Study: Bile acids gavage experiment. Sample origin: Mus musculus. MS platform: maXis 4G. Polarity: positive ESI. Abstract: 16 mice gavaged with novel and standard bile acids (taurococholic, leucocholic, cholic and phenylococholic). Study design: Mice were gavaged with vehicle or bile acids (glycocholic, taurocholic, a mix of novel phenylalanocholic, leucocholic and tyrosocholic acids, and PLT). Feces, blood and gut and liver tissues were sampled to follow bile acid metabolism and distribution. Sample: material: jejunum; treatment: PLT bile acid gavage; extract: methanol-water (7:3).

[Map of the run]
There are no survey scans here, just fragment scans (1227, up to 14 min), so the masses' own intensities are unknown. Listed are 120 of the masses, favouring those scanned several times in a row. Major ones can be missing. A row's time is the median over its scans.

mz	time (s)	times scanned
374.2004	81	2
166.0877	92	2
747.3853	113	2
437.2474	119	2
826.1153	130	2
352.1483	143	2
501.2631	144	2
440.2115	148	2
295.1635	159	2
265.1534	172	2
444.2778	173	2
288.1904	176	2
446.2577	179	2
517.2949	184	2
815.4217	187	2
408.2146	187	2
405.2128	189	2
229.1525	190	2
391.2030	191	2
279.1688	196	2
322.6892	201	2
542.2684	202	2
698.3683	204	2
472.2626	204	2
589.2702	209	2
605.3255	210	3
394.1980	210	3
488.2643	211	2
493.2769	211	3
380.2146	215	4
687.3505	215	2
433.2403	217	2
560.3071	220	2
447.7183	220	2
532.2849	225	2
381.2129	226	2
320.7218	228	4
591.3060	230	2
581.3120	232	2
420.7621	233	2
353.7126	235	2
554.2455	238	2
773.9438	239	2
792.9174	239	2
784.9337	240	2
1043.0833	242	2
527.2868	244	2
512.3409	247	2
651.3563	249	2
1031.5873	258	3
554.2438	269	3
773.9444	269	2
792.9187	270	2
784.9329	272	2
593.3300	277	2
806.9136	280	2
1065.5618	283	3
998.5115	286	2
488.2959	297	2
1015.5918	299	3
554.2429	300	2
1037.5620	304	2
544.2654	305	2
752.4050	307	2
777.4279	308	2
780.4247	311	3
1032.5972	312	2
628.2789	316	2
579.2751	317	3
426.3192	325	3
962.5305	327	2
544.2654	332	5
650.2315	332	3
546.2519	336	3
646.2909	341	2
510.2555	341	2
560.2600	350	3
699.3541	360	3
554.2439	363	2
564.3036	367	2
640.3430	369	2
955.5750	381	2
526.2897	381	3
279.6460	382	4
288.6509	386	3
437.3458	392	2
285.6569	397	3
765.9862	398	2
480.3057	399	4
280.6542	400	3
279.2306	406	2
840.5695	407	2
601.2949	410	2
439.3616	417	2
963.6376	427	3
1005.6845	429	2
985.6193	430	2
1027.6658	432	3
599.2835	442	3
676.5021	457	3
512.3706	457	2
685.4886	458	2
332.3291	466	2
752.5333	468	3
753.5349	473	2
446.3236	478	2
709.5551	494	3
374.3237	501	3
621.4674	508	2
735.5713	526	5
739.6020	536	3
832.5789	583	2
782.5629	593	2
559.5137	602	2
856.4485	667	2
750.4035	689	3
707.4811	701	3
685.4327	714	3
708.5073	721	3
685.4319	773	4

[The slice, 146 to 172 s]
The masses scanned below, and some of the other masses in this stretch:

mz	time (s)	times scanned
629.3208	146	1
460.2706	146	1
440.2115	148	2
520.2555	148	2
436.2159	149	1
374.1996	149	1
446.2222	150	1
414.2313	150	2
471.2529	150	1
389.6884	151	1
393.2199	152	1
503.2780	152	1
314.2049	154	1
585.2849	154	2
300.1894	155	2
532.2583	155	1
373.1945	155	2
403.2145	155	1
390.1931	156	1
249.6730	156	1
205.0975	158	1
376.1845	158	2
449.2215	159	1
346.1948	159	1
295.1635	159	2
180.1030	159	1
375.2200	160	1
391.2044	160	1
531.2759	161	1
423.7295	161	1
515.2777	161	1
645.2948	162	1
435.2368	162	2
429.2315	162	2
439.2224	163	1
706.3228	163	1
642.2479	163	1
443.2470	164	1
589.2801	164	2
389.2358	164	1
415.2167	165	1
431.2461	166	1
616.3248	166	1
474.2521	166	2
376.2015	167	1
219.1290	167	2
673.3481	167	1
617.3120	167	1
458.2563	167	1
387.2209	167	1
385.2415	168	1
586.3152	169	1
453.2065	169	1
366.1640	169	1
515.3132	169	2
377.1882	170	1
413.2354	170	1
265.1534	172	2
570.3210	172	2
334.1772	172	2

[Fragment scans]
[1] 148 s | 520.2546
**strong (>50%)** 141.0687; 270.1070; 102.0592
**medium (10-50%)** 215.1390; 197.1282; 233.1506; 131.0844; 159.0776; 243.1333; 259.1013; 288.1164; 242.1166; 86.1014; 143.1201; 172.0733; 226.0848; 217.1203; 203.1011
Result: Ion C21H38N5O10+, likely [M+H]+ of C21H37N5O10; structure open.
Peak formulas, by exact mass: m/z 159.0776 C6H11N2O3+; m/z 197.1282 C10H17N2O2+; m/z 215.1390 C10H19N2O3+; m/z 217.1203 C12H15N3O+•; m/z 233.1506 C10H21N2O4+; m/z 288.1164 C6H18N5O8+

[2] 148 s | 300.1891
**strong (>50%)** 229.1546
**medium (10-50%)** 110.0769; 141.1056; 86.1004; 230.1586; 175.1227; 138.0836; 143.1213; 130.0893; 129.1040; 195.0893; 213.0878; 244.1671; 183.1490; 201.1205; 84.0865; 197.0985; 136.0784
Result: No annotation.

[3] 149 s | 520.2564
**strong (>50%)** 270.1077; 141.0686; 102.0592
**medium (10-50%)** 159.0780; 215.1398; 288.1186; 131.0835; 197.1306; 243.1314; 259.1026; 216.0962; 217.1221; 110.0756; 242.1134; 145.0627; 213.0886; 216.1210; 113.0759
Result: Ion C21H38N5O10+, likely [M+H]+ of C21H37N5O10; structure open.
Peak formulas, by exact mass: m/z 213.0886 C9H13N2O4+; m/z 215.1398 C10H19N2O3+; m/z 217.1221 C14H17O2+; m/z 242.1134 C10H16N3O4+; m/z 243.1314 C6H19N4O6+; m/z 259.1026 C8H19O9+; m/z 270.1077 C11H16N3O5+; m/z 288.1186 C11H18N3O6+

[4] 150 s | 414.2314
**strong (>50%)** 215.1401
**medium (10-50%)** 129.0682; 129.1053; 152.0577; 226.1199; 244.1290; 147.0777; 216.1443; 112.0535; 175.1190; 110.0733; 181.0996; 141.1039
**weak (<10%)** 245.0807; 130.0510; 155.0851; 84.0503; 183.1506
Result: By mass alone: 155.0851 C12H11+, 130.0510 C5H8NO3+.

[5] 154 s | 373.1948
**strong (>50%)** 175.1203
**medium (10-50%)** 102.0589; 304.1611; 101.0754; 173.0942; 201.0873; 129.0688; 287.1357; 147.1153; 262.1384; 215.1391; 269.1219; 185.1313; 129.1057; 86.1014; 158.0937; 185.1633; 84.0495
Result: Ion formula probably C17H29N2O7+. Another ion of the same compound would help confirm this.

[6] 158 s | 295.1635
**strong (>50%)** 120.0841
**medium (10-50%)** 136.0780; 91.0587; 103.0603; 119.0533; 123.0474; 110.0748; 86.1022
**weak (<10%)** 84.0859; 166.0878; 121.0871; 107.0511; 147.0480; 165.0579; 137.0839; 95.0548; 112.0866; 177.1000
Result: Ion C15H23N2O4+, likely [M+H]+ of C15H22N2O4; structure open. Much of the strong signal is not assigned to this ion.

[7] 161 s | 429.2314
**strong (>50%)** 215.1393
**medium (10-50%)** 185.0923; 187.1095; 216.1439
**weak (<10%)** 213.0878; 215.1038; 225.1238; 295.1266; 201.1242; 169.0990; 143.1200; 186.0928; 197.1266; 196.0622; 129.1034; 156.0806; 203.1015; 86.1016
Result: Ion C19H33N4O7+, likely [M+H]+ of C19H32N4O7; structure open.
Ranked candidates for C19H32N4O7 [M+H]+: CC(C)C(N)C(=O)NC(CC(=O)O)C(=O)N1CCCC1C(=O)NC(C(=O)O)C(C)C (in silico): 0.14; CC(C)C(NC(=O)C1CCCN1C(=O)C(NC(=O)C(N)CC(=O)O)C(C)C)C(=O)O (in silico): 0.03; none of these: 0.83
Peak formulas, by exact mass: m/z 185.0923 C8H13N2O3+; m/z 213.0878 C9H13N2O4+; m/z 215.1038 C9H15N2O4+; m/z 215.1393 C10H19N2O3+

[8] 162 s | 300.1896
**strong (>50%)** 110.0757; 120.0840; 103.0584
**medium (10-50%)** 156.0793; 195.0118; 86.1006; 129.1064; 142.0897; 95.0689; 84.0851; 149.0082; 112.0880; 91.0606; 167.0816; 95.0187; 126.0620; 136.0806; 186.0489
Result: Ion formula probably C14H26N3O4+. This spectrum alone may not be enough to confirm it. Much of the strong signal is not assigned to this ion.

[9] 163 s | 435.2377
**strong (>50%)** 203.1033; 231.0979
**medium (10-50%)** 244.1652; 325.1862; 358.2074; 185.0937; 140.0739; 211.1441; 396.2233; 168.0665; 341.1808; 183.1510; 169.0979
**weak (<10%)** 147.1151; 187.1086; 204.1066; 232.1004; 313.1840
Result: Reads as magnesium adduct ion (MgC15H38N3O8Na+).

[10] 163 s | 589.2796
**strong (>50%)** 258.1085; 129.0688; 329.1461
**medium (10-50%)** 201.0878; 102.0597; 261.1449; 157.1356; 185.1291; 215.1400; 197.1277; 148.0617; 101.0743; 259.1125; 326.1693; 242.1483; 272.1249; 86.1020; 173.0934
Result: Ion C24H41N6O11+, likely [M+H]+ of C24H40N6O11; structure open.
Peak formulas, by exact mass: m/z 173.0934 C7H13N2O3+; m/z 185.1291 C9H17N2O2+; m/z 197.1277 C8H15N5O+•; m/z 215.1400 C10H19N2O3+; m/z 242.1483 C9H18N6O2+•; m/z 258.1085 C10H16N3O5+; m/z 272.1249 C11H18N3O5+

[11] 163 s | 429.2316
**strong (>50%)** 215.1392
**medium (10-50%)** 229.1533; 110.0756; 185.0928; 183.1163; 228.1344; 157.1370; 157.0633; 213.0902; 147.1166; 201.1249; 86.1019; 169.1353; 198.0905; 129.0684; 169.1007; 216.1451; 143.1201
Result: Ion formula probably C19H33N4O7+.
Peak formulas, by exact mass: m/z 147.1166 C11H15+; m/z 157.0633 C9H7N3+•; m/z 169.1007 C13H13+; m/z 183.1163 C14H15+; m/z 185.0928 C8H13N2O3+; m/z 198.0905 C11H10N4+•; m/z 201.1249 C9H17N2O3+; m/z 213.0902 C12H11N3O+•; m/z 215.1392 C10H19N2O3+; m/z 228.1344 C10H18N3O3+

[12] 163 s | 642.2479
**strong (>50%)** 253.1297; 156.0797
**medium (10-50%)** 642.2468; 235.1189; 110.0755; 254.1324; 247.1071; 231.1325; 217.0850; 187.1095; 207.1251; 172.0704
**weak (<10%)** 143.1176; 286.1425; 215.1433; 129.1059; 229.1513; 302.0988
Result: Ion formula probably C29H36N7O10+.
Ranked candidates for C29H35N7O10 [M+H]+: O=C(O)CC(NC(=O)C1CCC(=O)N1)C(=O)NC(Cc1ccc(O)cc1)C(=O)N1CCCC1C(=O)NC(Cc1cnc[nH]1)C(=O)O (in silico): 0.12; none of these: 0.88
Peak formulas, by exact mass: m/z 143.1176 C7H15N2O+; m/z 207.1251 C10H15N4O+; m/z 215.1433 C15H19O+; m/z 286.1425 C13H16N7O+; m/z 642.2468 precursor

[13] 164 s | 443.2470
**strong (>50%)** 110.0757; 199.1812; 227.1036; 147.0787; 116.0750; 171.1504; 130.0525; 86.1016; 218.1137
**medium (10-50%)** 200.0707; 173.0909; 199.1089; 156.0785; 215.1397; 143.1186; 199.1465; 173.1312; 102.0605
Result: By mass alone: 171.1504 C9H19N2O+, 143.1186 C7H15N2O+.

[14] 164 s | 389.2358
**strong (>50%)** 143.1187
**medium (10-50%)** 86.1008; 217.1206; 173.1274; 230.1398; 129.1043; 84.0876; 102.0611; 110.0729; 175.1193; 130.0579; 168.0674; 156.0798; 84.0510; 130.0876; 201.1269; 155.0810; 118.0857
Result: By mass alone: 143.1187 C7H15N2O+, 118.0857 C5H12NO2+.

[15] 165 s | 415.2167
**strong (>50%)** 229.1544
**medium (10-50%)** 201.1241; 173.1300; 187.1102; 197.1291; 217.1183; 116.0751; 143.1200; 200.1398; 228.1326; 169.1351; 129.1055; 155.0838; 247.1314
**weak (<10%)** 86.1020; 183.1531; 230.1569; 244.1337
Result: By mass alone: 169.1351 C9H17N2O+.

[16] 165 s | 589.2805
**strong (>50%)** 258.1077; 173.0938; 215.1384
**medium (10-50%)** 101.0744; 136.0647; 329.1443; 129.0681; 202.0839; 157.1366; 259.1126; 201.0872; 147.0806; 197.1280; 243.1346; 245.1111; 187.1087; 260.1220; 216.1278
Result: Ion C24H41N6O11+, likely [M+H]+ of C24H40N6O11; structure open. A better scan would help confirm this.
Peak formulas, by exact mass: m/z 147.0806 C10H11O+; m/z 187.1087 C8H15N2O3+; m/z 201.0872 C8H13N2O4+; m/z 245.1111 C5H17N4O7+; m/z 260.1220 C5H18N5O7+

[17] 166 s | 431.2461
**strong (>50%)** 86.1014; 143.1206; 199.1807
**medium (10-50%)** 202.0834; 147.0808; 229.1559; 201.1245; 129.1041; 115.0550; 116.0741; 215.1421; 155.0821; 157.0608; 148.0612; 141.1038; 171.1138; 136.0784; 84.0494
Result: By mass alone: 157.0608 C6H9N2O3+, 115.0550 C9H7+.

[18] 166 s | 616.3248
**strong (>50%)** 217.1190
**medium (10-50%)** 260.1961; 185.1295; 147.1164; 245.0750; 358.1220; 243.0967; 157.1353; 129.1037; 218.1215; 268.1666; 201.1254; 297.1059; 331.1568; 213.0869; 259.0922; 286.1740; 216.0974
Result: Ion formula probably C26H46N7O10+.
Ranked candidates for C26H45N7O10 [M+H]+: CC(C)CC(NC(=O)C(C)N)C(=O)NC(C(=O)NC(CC(N)=O)C(=O)N1CCCC1C(=O)NC(C(=O)O)C(C)O)C(C)O (in silico): 0.11; none of these: 0.89
Peak formulas, by exact mass: m/z 147.1164 C11H15+; m/z 185.1295 C9H17N2O2+; m/z 201.1254 C12H15N3+•; m/z 213.0869 C9H13N2O4+; m/z 259.0922 C10H15N2O6+; m/z 268.1666 C13H22N3O3+; m/z 286.1740 C8H24N5O6+; m/z 297.1059 C8H17N4O8+; m/z 358.1220 C9H20N5O10+

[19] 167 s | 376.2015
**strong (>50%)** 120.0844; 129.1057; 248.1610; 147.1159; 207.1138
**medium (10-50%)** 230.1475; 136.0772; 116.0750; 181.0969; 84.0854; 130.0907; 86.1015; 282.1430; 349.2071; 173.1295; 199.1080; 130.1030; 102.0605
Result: Precursor loses C6H10O4 to 230.1475.

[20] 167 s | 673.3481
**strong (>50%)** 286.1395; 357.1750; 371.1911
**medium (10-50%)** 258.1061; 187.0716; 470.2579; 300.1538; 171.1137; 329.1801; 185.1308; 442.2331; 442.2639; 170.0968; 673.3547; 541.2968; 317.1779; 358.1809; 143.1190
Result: Ion C28H49N8O11+, likely [M+H]+ of C28H48N8O11; structure open.
Peak formulas, by exact mass: m/z 143.1190 C7H15N2O+; m/z 170.0968 C12H12N+; m/z 171.1137 C8H15N2O2+; m/z 187.0716 C7H11N2O4+; m/z 258.1061 C5H16N5O7+; m/z 286.1395 C12H20N3O5+; m/z 442.2331 C19H32N5O7+; m/z 673.3547 precursor

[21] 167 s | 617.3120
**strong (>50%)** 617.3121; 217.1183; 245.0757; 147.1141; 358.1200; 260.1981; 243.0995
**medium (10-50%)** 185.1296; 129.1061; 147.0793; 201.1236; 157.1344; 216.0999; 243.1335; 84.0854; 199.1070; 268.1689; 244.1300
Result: Ion C26H45N6O11+, likely [M+H]+ of C26H44N6O11; structure open. A better scan would help confirm this.
Peak formulas, by exact mass: m/z 147.0793 C8H9N3+•; m/z 147.1141 C6H15N2O2+; m/z 157.1344 C8H17N2O+; m/z 185.1296 C9H17N2O2+; m/z 199.1070 C7H13N5O2+•; m/z 201.1236 C9H17N2O3+; m/z 217.1183 C9H17N2O4+; m/z 244.1300 C10H18N3O4+; m/z 260.1981 C12H26N3O3+; m/z 358.1200 C9H20N5O10+; m/z 617.3121 precursor

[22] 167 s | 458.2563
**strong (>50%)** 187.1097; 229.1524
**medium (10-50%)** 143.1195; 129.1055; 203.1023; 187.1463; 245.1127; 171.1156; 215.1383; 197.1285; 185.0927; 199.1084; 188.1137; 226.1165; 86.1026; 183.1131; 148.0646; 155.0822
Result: Ion formula probably C23H40NO6S+. This spectrum alone may not be enough to confirm it. Much of the strong signal is not assigned to this ion.

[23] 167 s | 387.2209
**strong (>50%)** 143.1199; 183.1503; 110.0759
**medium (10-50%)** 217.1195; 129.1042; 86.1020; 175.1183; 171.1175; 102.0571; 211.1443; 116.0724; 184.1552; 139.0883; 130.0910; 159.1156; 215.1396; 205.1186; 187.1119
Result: By mass alone: 171.1175 C13H15+.

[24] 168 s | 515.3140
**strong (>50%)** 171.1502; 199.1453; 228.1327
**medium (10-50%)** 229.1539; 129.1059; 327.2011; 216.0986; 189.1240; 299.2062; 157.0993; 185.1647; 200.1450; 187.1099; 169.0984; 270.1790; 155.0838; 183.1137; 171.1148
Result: Ion C23H43N6O7+, likely [M+H]+ of C23H42N6O7; structure open.
Ranked candidates for C23H42N6O7 [M+H]+: CC(NC(=O)C(NC(=O)CNC(=O)C(C)NC(=O)C(NC(=O)C(N)C(C)C)C(C)C)C(C)C)C(=O)O (in silico): 0.17; none of these: 0.83
Peak formulas, by exact mass: m/z 169.0984 C8H13N2O2+; m/z 171.1502 C9H19N2O+; m/z 183.1137 C9H15N2O2+; m/z 185.1647 C10H21N2O+; m/z 187.1099 C11H13N3+•; m/z 189.1240 C8H17N2O3+; m/z 199.1453 C10H19N2O2+; m/z 200.1450 C14H18N+; m/z 216.0986 C8H14N3O4+; m/z 228.1327 C8H16N6O2+•; m/z 270.1790 C8H24N5O5+; m/z 299.2062 C9H27N6O5+

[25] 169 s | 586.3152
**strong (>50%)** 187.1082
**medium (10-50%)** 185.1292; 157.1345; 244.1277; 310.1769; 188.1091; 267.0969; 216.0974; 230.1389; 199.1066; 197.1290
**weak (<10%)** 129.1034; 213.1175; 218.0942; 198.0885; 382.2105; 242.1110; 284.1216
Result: Ion C25H44N7O9+, likely [M+H]+ of C25H43N7O9; structure open.
Peak formulas, by exact mass: m/z 129.1034 C6H13N2O+; m/z 157.1345 C8H17N2O+; m/z 185.1292 C9H17N2O2+; m/z 187.1082 C8H15N2O3+; m/z 197.1290 C10H17N2O2+; m/z 198.0885 C8H12N3O3+; m/z 199.1066 C7H13N5O2+•; m/z 230.1389 C11H20NO4+; m/z 242.1110 C5H16N5O6+; m/z 244.1277 C8H16N6O3+•; m/z 284.1216 C7H18N5O7+

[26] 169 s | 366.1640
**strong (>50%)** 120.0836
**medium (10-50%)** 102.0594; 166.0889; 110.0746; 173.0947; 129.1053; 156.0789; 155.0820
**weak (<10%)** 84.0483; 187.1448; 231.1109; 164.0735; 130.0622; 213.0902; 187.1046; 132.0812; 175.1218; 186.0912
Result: Ion formula C17H24N3O6+; adduct and structure open. Much of the strong signal is not assigned to this ion.

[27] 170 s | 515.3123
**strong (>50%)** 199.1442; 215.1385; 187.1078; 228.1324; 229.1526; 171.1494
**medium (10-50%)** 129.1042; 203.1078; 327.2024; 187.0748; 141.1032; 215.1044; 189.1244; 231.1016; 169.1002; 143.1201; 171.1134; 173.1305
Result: Ion C23H43N6O7+, likely [M+H]+ of C23H42N6O7; structure open. A better scan would help confirm this.
Ranked candidates for C23H42N6O7 [M+H]+: CC(NC(=O)C(NC(=O)CNC(=O)C(C)NC(=O)C(NC(=O)C(N)C(C)C)C(C)C)C(C)C)C(=O)O (in silico): 0.14; none of these: 0.86
Peak formulas, by exact mass: m/z 141.1032 C7H13N2O+; m/z 171.1134 C8H15N2O2+; m/z 171.1494 C9H19N2O+; m/z 187.1078 C8H15N2O3+; m/z 189.1244 C8H17N2O3+; m/z 199.1442 C10H19N2O2+; m/z 203.1078 C13H15O2+; m/z 228.1324 C8H16N6O2+•; m/z 231.1016 C14H15O3+; m/z 327.2024 C15H27N4O4+

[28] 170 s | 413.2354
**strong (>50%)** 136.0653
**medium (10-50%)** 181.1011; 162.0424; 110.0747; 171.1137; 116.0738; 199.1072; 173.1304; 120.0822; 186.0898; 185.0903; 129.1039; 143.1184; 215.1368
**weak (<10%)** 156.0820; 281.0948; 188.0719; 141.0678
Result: By mass alone: 156.0820 C11H10N+.

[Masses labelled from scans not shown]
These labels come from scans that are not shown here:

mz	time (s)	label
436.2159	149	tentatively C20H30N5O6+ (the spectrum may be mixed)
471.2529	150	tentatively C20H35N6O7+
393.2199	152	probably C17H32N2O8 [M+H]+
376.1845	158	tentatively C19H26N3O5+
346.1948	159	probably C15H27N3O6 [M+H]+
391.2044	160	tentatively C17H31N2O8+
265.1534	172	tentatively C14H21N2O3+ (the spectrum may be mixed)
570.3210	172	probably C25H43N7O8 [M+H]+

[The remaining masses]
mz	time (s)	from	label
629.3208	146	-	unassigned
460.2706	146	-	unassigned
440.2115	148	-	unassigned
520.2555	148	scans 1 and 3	probably C21H37N5O10 [M+H]+
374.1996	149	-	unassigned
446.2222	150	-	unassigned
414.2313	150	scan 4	unassigned
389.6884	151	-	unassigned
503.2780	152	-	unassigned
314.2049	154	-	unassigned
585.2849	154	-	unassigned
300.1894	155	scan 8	tentatively C14H26N3O4+ (the spectrum may be mixed)
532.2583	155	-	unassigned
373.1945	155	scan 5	tentatively C17H29N2O7+
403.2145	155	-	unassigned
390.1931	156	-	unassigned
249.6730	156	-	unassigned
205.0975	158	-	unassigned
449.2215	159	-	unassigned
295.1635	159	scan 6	probably C15H22N2O4 [M+H]+ (the spectrum may be mixed)
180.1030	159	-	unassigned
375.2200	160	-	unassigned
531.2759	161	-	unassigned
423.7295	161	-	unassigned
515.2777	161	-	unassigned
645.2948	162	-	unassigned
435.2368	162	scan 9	probably a magnesium adduct ion
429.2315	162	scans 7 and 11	probably C19H32N4O7 [M+H]+
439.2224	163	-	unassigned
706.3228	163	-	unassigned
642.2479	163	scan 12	tentatively C29H36N7O10+
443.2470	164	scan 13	unassigned
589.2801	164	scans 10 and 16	probably C24H40N6O11 [M+H]+
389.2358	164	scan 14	unassigned
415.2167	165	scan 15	unassigned
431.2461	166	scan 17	unassigned
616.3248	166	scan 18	tentatively C26H46N7O10+
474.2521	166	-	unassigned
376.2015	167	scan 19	unassigned
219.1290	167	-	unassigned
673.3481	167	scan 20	probably C28H48N8O11 [M+H]+
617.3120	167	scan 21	probably C26H44N6O11 [M+H]+
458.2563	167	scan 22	tentatively C23H40NO6S+ (the spectrum may be mixed)
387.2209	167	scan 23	unassigned
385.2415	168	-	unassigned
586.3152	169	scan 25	probably C25H43N7O9 [M+H]+
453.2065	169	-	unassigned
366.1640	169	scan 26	probably C17H24N3O6+ (the spectrum may be mixed)
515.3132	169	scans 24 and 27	probably C23H42N6O7 [M+H]+
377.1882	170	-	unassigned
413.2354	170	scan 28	unassigned
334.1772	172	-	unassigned